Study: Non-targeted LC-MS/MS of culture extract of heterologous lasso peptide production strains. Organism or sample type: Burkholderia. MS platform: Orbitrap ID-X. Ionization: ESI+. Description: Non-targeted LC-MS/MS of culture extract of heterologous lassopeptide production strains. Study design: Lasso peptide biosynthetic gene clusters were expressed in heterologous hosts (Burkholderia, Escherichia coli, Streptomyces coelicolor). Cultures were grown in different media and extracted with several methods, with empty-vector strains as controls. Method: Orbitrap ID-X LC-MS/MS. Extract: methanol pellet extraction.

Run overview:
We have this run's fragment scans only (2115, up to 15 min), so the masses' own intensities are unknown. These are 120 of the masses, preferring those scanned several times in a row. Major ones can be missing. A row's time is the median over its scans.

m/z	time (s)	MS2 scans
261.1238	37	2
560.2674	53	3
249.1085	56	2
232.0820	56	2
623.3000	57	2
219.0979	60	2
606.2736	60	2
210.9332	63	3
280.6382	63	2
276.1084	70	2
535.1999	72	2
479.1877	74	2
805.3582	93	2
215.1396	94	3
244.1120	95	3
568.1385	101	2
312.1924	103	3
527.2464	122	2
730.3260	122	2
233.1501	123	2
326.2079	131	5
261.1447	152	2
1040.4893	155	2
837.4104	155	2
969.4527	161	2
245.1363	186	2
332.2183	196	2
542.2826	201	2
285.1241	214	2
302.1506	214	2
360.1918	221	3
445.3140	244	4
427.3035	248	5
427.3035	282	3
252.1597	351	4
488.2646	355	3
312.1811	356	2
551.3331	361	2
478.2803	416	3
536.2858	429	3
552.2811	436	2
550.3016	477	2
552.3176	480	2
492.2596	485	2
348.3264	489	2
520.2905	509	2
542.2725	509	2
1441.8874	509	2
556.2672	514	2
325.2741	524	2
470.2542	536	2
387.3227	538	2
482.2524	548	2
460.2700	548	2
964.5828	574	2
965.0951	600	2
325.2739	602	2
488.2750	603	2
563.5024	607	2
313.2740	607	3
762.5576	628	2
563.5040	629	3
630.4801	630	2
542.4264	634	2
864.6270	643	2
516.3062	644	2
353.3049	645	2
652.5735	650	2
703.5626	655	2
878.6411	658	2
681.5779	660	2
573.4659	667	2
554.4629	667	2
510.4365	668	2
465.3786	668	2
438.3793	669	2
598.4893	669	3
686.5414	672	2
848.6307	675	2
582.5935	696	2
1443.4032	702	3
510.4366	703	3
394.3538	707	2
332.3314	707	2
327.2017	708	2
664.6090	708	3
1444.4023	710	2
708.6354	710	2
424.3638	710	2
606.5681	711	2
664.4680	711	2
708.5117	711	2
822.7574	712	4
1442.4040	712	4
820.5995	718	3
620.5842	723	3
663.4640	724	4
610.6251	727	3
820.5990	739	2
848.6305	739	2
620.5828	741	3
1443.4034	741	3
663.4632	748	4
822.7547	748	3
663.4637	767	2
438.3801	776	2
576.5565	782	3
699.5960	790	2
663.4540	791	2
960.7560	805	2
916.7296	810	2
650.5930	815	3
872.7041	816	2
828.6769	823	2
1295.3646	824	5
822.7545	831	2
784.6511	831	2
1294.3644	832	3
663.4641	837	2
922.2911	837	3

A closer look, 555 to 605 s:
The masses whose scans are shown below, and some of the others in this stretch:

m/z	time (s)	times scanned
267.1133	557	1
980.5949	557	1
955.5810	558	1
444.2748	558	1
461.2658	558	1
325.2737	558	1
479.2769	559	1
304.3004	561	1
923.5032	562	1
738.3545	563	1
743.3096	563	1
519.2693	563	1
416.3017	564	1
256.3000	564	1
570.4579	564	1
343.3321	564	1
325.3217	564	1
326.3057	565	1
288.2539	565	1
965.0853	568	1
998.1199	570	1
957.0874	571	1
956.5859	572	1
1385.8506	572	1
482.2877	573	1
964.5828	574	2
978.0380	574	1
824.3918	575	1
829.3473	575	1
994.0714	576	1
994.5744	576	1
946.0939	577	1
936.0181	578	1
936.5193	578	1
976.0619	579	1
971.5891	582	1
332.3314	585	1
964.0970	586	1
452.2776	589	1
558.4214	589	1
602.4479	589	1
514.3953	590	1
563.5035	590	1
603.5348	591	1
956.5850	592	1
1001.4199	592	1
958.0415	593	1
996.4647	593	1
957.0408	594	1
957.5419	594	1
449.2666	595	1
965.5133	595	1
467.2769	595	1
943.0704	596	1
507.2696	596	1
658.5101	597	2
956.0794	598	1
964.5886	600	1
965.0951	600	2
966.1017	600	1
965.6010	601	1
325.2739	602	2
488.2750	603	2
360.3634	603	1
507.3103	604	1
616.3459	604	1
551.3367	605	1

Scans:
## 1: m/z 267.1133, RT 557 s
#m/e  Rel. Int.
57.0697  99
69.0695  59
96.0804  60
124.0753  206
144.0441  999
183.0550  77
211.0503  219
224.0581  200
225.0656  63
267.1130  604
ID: The ion is C16H15N2O2+. Estimated probability 1.00.
Peaks:
m/z 267.1130 C16H15N2O2+ precursor
m/z 225.0656 C13H9N2O2+
m/z 224.0581 C13H8N2O2+•
m/z 211.0503 C12H7N2O2+
m/z 183.0550 C11H7N2O+
m/z 144.0441 C9H6NO+
m/z 124.0753 C7H10NO+
m/z 96.0804 C6H10N+
m/z 69.0695 C5H9+
m/z 57.0697 C4H9+

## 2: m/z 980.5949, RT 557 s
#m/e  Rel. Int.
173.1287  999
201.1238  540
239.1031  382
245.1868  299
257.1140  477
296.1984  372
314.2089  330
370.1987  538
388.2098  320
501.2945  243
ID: Best ion formula, uncertain: C44H92N3O16P2+. This ion alone may not settle the call. Estimated probability 0.55.
Peaks:
m/z 388.2098 C15H35NO8P+
m/z 370.1987 C15H33NO7P+
m/z 314.2089 C13H33NO5P+
m/z 296.1984 C13H31NO4P+
m/z 239.1031 C11H15N2O4+
m/z 201.1238 C9H17N2O3+
m/z 173.1287 C8H17N2O2+

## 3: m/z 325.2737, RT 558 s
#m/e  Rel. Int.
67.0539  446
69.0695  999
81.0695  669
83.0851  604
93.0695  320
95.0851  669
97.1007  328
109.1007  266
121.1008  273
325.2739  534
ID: The ion is C20H37O3+. Estimated probability 1.00. Likely class: Glycerolipids.
Peaks:
m/z 325.2739 C20H37O3+ precursor
m/z 121.1008 C9H13+
m/z 109.1007 C8H13+
m/z 97.1007 C7H13+
m/z 95.0851 C7H11+
m/z 93.0695 C7H9+
m/z 83.0851 C6H11+
m/z 81.0695 C6H9+
m/z 69.0695 C5H9+
m/z 67.0539 C5H7+

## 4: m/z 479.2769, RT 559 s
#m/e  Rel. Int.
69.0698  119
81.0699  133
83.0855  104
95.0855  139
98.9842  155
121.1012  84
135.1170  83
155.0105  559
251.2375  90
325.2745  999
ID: The ion is C23H44O8P+. Estimated probability 0.91. Likely class: Glycerophospholipids.
Peaks:
m/z 325.2745 C20H37O3+
m/z 251.2375 C17H31O+
m/z 155.0105 C3H8O5P+
m/z 135.1170 C10H15+
m/z 121.1012 C9H13+
m/z 98.9842 H4O4P+
m/z 95.0855 C7H11+
m/z 83.0855 C6H11+
m/z 81.0699 C6H9+
m/z 69.0698 C5H9+

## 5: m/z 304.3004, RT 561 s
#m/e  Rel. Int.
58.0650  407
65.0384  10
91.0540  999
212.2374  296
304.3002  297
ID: [M]+ of C21H38N: Benzododecinium, CCCCCCCCCCCC[N+](C)(C)Cc1ccccc1, or an isomer much like it. Estimated probability 0.97.
Peaks:
m/z 304.3002 C21H38N+ precursor
m/z 212.2374 C14H30N+
m/z 91.0540 C7H7+
m/z 58.0650 C3H8N+

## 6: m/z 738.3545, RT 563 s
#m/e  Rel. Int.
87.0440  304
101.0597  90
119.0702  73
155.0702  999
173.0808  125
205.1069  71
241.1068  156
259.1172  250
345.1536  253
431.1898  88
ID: Ion C33H56NO17+, likely [M+NH4]+ of C33H52O17; structure open. Estimated probability 0.97. Likely class: Carboxylic acids and derivatives.
Peaks:
m/z 431.1898 C20H31O10+
m/z 345.1536 C16H25O8+
m/z 259.1172 C12H19O6+
m/z 241.1068 C12H17O5+
m/z 205.1069 C9H17O5+
m/z 173.0808 C8H13O4+
m/z 155.0702 C8H11O3+
m/z 119.0702 C5H11O3+
m/z 101.0597 C5H9O2+
m/z 87.0440 C4H7O2+
Possible structures for C33H52O17 [M+NH4]+ (probability):
COC(=O)CC(C)OC(=O)CC(C)OC(=O)CC(C)OC(=O)CC(C)OC(=O)CC(C)OC(=O)CC(C)OC(=O)CC(C)OC(=O)CC(C)O (in silico): 0.19
something else: 0.81

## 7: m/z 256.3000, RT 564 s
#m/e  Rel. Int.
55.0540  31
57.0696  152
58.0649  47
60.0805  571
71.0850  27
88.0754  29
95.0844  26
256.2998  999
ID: C17H38N, [M]+: Trimethyltetradecylammonium or an isomer (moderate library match). C[N+](C)(C)CCCCCCCCCCCCCC The spectrum does not place double bonds or branches.
Peaks:
m/z 256.2998 C17H38N+ precursor
m/z 71.0850 C5H11+
m/z 60.0805 C3H10N+
m/z 58.0649 C3H8N+
m/z 57.0696 C4H9+
m/z 55.0540 C4H7+

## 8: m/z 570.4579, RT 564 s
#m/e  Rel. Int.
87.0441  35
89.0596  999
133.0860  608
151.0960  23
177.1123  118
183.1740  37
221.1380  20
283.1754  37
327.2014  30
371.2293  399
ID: Ion C29H64NO9+, likely [M+NH4]+ of C29H60O9; structure open. Estimated probability 0.96. Likely class: Organooxygen compounds.
Peaks:
m/z 177.1123 C8H17O4+
m/z 133.0860 C6H13O3+
m/z 89.0596 C4H9O2+
Possible structures for C29H60O9 [M+NH4]+ (probability):
CCCCCCCCCCCC(C)OCCOCCOCCOCCOCCOCCOCCOCCO: 0.26
CCCCCCCCCCCCCOCCOCCOCCOCCOCCOCCOCCOCCO: 0.14
CCCCCCCCCCC(CC)OCCOCCOCCOCCOCCOCCOCCOCCO (in silico): 0.04
CCCCCCC(CCCCCC)OCCOCCOCCOCCOCCOCCOCCOCCO (in silico): 0.03
something else: 0.53

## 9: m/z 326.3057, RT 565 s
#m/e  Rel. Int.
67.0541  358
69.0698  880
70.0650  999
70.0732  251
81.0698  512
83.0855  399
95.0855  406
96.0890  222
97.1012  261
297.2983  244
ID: The ion is C20H40NO2+. Estimated probability 0.98.
Peaks:
m/z 97.1012 C7H13+
m/z 95.0855 C7H11+
m/z 83.0855 C6H11+
m/z 81.0698 C6H9+
m/z 70.0650 C4H8N+
m/z 69.0698 C5H9+
m/z 67.0541 C5H7+

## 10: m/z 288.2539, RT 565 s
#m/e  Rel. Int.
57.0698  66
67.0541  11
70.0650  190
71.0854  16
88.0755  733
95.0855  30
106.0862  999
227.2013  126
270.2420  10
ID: C16H33NO3, seen as [M+H]+. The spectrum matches Lauryl diethanolamide, CCCCCCCCCCCC(=O)N(CCO)CCO (MSI level 2). The spectrum does not place double bonds or branches.
Peaks:
m/z 270.2420 C16H32NO2+
m/z 227.2013 C14H27O2+
m/z 106.0862 C4H12NO2+
m/z 95.0855 C7H11+
m/z 88.0755 C4H10NO+
m/z 71.0854 C5H11+
m/z 70.0650 C4H8N+
m/z 67.0541 C5H7+
m/z 57.0698 C4H9+

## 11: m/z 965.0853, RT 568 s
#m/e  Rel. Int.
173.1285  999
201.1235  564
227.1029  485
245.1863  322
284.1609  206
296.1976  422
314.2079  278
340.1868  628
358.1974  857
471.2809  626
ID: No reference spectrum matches. Formula: undetermined. By mass alone: 173.1285 C8H17N2O2+.

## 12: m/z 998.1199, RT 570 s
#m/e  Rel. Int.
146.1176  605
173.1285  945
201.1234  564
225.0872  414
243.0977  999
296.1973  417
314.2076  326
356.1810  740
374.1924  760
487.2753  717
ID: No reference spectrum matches. Formula: undetermined. By mass alone: 173.1285 C8H17N2O2+, 146.1176 C7H16NO2+.

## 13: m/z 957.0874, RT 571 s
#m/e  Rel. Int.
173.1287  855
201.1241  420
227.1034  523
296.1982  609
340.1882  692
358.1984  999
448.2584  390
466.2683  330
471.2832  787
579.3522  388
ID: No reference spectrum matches. Formula: undetermined. By mass alone: 173.1287 C8H17N2O2+.

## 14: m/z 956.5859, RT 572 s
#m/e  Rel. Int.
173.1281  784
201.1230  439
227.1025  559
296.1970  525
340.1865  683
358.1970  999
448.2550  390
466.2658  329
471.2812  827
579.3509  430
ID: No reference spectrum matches. Formula: undetermined. By mass alone: 173.1281 C8H17N2O2+.

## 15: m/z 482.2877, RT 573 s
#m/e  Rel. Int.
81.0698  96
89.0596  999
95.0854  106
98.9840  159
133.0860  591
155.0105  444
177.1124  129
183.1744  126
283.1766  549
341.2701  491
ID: Tentatively the lipid LPE 17:1;O (C22H44NO8P, [M+H]+). Estimated probability 0.86.
Peaks:
m/z 283.1766 C15H25NO4+•
m/z 183.1744 C12H23O+
m/z 177.1124 C8H17O4+
m/z 155.0105 C3H8O5P+
m/z 133.0860 C6H13O3+
m/z 98.9840 H4O4P+
m/z 95.0854 C7H11+
m/z 89.0596 C4H9O2+
m/z 81.0698 C6H9+

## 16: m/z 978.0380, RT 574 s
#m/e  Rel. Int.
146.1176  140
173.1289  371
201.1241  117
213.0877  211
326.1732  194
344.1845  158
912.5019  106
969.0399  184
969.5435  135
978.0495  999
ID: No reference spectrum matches. Formula: undetermined. By mass alone: 173.1289 C8H17N2O2+, 146.1176 C7H16NO2+.

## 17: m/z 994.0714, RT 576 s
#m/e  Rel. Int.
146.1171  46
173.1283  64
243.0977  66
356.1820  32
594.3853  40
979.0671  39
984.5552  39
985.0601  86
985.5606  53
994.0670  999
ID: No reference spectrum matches. Formula: undetermined. By mass alone: 173.1283 C8H17N2O2+, 146.1171 C7H16NO2+.

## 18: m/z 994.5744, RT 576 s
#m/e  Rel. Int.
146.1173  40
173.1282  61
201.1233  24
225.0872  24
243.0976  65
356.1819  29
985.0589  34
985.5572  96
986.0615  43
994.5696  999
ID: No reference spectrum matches. Formula: undetermined. By mass alone: 173.1282 C8H17N2O2+, 146.1173 C7H16NO2+.

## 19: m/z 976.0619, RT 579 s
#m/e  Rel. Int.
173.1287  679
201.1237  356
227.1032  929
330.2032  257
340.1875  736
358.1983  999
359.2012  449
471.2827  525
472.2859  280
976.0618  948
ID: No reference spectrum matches. Formula: undetermined. By mass alone: 173.1287 C8H17N2O2+.

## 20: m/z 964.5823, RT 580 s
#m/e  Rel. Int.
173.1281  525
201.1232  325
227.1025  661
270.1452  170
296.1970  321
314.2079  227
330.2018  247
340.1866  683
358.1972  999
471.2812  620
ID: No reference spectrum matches. Formula: undetermined. By mass alone: 173.1281 C8H17N2O2+.

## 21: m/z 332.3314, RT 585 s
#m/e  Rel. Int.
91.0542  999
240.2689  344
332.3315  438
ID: [M]+ of C23H42N: Benzyl-dimethyl-tetradecylammonium, CCCCCCCCCCCCCC[N+](C)(C)Cc1ccccc1, or an isomer much like it. Estimated probability 0.97. Likely class: Benzene and substituted derivatives.
Peaks:
m/z 332.3315 C23H42N+ precursor
m/z 240.2689 C16H34N+
m/z 91.0542 C7H7+

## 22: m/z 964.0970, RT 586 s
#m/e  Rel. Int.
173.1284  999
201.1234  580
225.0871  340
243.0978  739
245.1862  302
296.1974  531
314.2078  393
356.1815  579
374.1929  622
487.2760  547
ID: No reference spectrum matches. Formula: undetermined. By mass alone: 173.1284 C8H17N2O2+.

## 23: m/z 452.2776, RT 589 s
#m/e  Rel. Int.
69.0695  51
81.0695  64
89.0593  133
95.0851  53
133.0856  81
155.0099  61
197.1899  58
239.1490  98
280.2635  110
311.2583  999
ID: Lipid: LPE 16:1 (C21H42NO7P, [M+H]+).
Peaks:
m/z 311.2583 C19H35O3+
m/z 280.2635 C18H34NO+
m/z 197.1899 C13H25O+
m/z 155.0099 C3H8O5P+
m/z 133.0856 C6H13O3+
m/z 95.0851 C7H11+
m/z 89.0593 C4H9O2+
m/z 81.0695 C6H9+
m/z 69.0695 C5H9+

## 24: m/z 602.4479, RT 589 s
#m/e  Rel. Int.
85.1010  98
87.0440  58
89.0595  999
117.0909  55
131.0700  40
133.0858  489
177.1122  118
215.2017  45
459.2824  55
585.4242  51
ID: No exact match. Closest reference: Polidocanol, CCCCCCCCCCCCOCCOCCOCCOCCOCCOCCOCCOCCOCCO ([M+NH4]+ 600.4681), shifted by +1.9793 (+O -CH2). (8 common, 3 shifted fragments) Ion C29H64NO11+, neutral C29H60O11. The formula is firmer than the structure.
Peaks:
m/z 177.1122 C8H17O4+
m/z 133.0858 C6H13O3+
m/z 131.0700 C6H11O3+
m/z 117.0909 C6H13O2+
m/z 89.0595 C4H9O2+
m/z 87.0440 C4H7O2+
m/z 85.1010 C6H13+

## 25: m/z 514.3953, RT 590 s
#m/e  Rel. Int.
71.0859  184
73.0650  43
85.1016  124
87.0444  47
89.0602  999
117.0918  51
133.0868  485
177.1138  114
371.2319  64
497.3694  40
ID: Ion C25H56NO9+, likely [M+NH4]+ of C25H52O9; structure open. Estimated probability 0.95. Likely class: Organooxygen compounds.
Peaks:
m/z 177.1138 C11H15NO+•
m/z 133.0868 C6H13O3+
m/z 117.0918 C6H13O2+
m/z 89.0602 C4H9O2+
m/z 87.0444 C4H7O2+
m/z 85.1016 C6H13+
m/z 73.0650 C4H9O+
m/z 71.0859 C5H11+
Possible structures for C25H52O9 [M+NH4]+ (probability):
CCCCCCCCCOCCOCCOCCOCCOCCOCCOCCOCCO: 0.46
CC(C)CCCCCCOCCOCCOCCOCCOCCOCCOCCOCCO (in silico): 0.03
something else: 0.51

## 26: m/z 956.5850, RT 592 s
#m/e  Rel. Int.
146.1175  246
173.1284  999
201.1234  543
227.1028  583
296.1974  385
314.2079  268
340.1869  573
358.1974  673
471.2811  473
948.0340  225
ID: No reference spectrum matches. Formula: undetermined. By mass alone: 173.1284 C8H17N2O2+, 146.1175 C7H16NO2+.

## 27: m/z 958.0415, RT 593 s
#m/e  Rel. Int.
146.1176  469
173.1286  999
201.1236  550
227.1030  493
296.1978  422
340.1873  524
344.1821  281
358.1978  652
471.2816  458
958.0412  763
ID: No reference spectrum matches. Formula: undetermined. By mass alone: 173.1286 C8H17N2O2+, 146.1176 C7H16NO2+.

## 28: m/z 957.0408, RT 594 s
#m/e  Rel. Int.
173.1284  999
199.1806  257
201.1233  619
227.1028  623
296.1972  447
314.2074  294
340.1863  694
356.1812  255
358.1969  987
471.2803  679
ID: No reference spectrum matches. Formula: undetermined. By mass alone: 173.1284 C8H17N2O2+.

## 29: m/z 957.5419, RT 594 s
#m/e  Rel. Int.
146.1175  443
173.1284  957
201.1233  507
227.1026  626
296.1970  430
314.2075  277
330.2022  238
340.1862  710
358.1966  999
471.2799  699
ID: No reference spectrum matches. Formula: undetermined. By mass alone: 173.1284 C8H17N2O2+, 146.1175 C7H16NO2+.

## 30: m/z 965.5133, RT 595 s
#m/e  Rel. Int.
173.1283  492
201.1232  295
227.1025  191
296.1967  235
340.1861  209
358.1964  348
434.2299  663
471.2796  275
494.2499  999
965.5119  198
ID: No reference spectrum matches. Formula: undetermined. By mass alone: 173.1283 C8H17N2O2+.

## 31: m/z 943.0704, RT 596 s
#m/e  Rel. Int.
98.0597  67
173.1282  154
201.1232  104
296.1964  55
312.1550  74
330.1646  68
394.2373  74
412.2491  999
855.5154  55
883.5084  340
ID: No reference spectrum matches. Formula: undetermined. By mass alone: 173.1282 C8H17N2O2+, 98.0597 C5H8NO+.

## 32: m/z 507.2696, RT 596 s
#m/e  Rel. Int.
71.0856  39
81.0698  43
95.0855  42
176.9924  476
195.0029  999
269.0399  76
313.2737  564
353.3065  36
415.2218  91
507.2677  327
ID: [M+Na]+ of LPG 16:0, C22H45O9P. Estimated probability 0.93.
Peaks:
m/z 507.2677 C22H45NaO9P+ precursor
m/z 415.2218 C19H37NaO6P+
m/z 313.2737 C19H37O3+
m/z 269.0399 C6H15NaO8P+
m/z 195.0029 C3H9NaO6P+
m/z 176.9924 C3H7NaO5P+
m/z 95.0855 C7H11+
m/z 81.0698 C6H9+

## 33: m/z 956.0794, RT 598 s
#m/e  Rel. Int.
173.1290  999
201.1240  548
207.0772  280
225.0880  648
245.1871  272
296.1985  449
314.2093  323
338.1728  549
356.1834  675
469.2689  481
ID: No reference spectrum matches. Formula: undetermined.

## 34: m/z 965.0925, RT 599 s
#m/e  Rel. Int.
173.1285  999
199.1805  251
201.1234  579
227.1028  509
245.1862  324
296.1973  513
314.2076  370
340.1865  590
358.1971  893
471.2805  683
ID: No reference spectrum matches. Formula: undetermined. By mass alone: 173.1285 C8H17N2O2+.

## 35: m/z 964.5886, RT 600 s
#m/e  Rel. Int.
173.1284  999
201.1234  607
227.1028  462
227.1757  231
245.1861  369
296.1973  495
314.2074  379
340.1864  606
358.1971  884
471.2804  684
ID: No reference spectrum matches. Formula: undetermined. By mass alone: 173.1284 C8H17N2O2+.

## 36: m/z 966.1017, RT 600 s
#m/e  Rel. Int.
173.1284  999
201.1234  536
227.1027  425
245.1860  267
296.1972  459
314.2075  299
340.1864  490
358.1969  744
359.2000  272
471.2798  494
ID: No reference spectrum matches. Formula: undetermined. By mass alone: 173.1284 C8H17N2O2+.

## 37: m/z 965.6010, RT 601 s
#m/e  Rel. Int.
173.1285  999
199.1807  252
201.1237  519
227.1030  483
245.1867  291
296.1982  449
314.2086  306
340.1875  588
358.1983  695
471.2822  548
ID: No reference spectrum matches. Formula: undetermined. By mass alone: 173.1285 C8H17N2O2+.

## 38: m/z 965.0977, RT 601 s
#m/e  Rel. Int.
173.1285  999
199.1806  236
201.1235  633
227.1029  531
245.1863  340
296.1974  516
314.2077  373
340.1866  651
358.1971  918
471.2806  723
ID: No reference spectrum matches. Formula: undetermined. By mass alone: 173.1285 C8H17N2O2+.

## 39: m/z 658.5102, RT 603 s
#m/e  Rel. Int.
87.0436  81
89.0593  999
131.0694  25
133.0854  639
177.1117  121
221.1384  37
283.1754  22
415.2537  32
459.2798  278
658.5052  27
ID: Ion C33H72NO11+, likely [M+NH4]+ of C33H68O11; structure open. Estimated probability 0.78. Likely class: Organooxygen compounds.
Peaks:
m/z 658.5052 C33H72NO11+ precursor
m/z 459.2798 C20H43O11+
m/z 177.1117 C8H17O4+
m/z 133.0854 C6H13O3+
m/z 89.0593 C4H9O2+
m/z 87.0436 C4H7O2+
Possible structures for C33H68O11 [M+NH4]+ (probability):
C13-Alcohol-10-ethoxylate, CCCCCCCCCCCCCOCCOCCOCCOCCOCCOCCOCCOCCOCCOCCO: 0.23
CCCCCCCCCCCC(C)OCCOCCOCCOCCOCCOCCOCCOCCOCCOCCO: 0.20
CC(C)CCCCCCCCCCOCCOCCOCCOCCOCCOCCOCCOCCOCCOCCO: 0.05
something else: 0.52

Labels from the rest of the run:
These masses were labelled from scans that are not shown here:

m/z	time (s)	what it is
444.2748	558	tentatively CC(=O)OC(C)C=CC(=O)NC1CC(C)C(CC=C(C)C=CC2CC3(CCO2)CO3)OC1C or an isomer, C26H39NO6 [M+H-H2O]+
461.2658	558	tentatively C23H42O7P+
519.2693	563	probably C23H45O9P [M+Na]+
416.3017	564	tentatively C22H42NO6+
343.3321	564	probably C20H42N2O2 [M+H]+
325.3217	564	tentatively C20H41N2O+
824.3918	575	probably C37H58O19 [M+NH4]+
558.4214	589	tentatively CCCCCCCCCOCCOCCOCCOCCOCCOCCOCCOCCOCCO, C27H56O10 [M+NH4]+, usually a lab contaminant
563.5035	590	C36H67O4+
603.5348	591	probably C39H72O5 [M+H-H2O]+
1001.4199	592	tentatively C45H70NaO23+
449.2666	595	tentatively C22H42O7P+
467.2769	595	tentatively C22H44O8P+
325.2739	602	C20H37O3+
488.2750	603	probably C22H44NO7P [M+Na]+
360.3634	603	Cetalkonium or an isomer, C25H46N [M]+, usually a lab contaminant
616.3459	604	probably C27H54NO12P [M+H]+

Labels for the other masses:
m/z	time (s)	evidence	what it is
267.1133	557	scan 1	C16H15N2O2+
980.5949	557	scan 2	tentatively C44H92N3O16P2+
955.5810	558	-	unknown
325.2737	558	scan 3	C20H37O3+
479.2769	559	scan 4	C23H44O8P+
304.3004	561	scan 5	Benzododecinium or an isomer, C21H38N [M]+, usually a lab contaminant
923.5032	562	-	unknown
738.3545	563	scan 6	probably C33H52O17 [M+NH4]+
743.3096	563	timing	probably [M+Na]+ of the molecule that gives 738.3545 (C33H52O17)
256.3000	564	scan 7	tentatively Trimethyltetradecylammonium or an isomer, C17H38N [M]+, usually a lab contaminant
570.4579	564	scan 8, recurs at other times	probably C29H60O9 [M+NH4]+ (perhaps background, or a peak's tail)
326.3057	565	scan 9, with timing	probably [M+H-NH3]+ of the molecule that gives 343.3321 (C20H42N2O2)
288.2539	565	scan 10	putatively Lauryl diethanolamide or an isomer, C16H33NO3 [M+H]+, usually a lab contaminant
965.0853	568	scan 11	unknown
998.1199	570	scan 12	unknown
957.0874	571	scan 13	unknown
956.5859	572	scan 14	unknown
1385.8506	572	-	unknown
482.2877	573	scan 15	tentatively LPE 17:1;O, C22H44NO8P [M+H]+
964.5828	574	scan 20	unknown
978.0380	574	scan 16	unknown
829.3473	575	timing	probably [M+Na]+ of the molecule that gives 824.3918 (C37H58O19)
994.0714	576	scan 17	unknown
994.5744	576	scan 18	unknown
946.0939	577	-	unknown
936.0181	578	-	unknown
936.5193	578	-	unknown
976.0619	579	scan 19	unknown
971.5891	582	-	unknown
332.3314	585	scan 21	Benzyl-dimethyl-tetradecylammonium or an isomer, C23H42N [M]+, usually a lab contaminant
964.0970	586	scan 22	unknown
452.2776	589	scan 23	LPE 16:1, C21H42NO7P [M+H]+
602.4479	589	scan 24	probably C29H60O11 [M+NH4]+
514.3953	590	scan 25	probably C25H52O9 [M+NH4]+
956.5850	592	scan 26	unknown
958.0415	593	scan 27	unknown
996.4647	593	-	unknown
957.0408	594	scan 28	unknown
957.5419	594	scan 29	unknown
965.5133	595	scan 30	unknown
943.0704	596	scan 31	unknown
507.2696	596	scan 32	LPG 16:0, C22H45O9P [M+Na]+
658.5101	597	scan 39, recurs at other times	probably C33H68O11 [M+NH4]+ (perhaps background, or a peak's tail)
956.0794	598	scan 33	unknown
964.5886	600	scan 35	unknown
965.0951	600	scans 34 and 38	unknown
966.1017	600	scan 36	unknown
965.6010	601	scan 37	unknown
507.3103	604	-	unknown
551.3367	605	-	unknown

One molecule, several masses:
- At 563 s, 2 masses probably come from one molecule, C33H52O17: 738.3545 [M+NH4]+ and 743.3096 [M+Na]+.
- At 564 s, 2 masses probably come from one molecule, C20H42N2O2: 343.3321 [M+H]+ and 326.3057 [M+H-NH3]+.
- At 575 s, 2 masses probably come from one molecule, C37H58O19: 824.3918 [M+NH4]+ and 829.3473 [M+Na]+.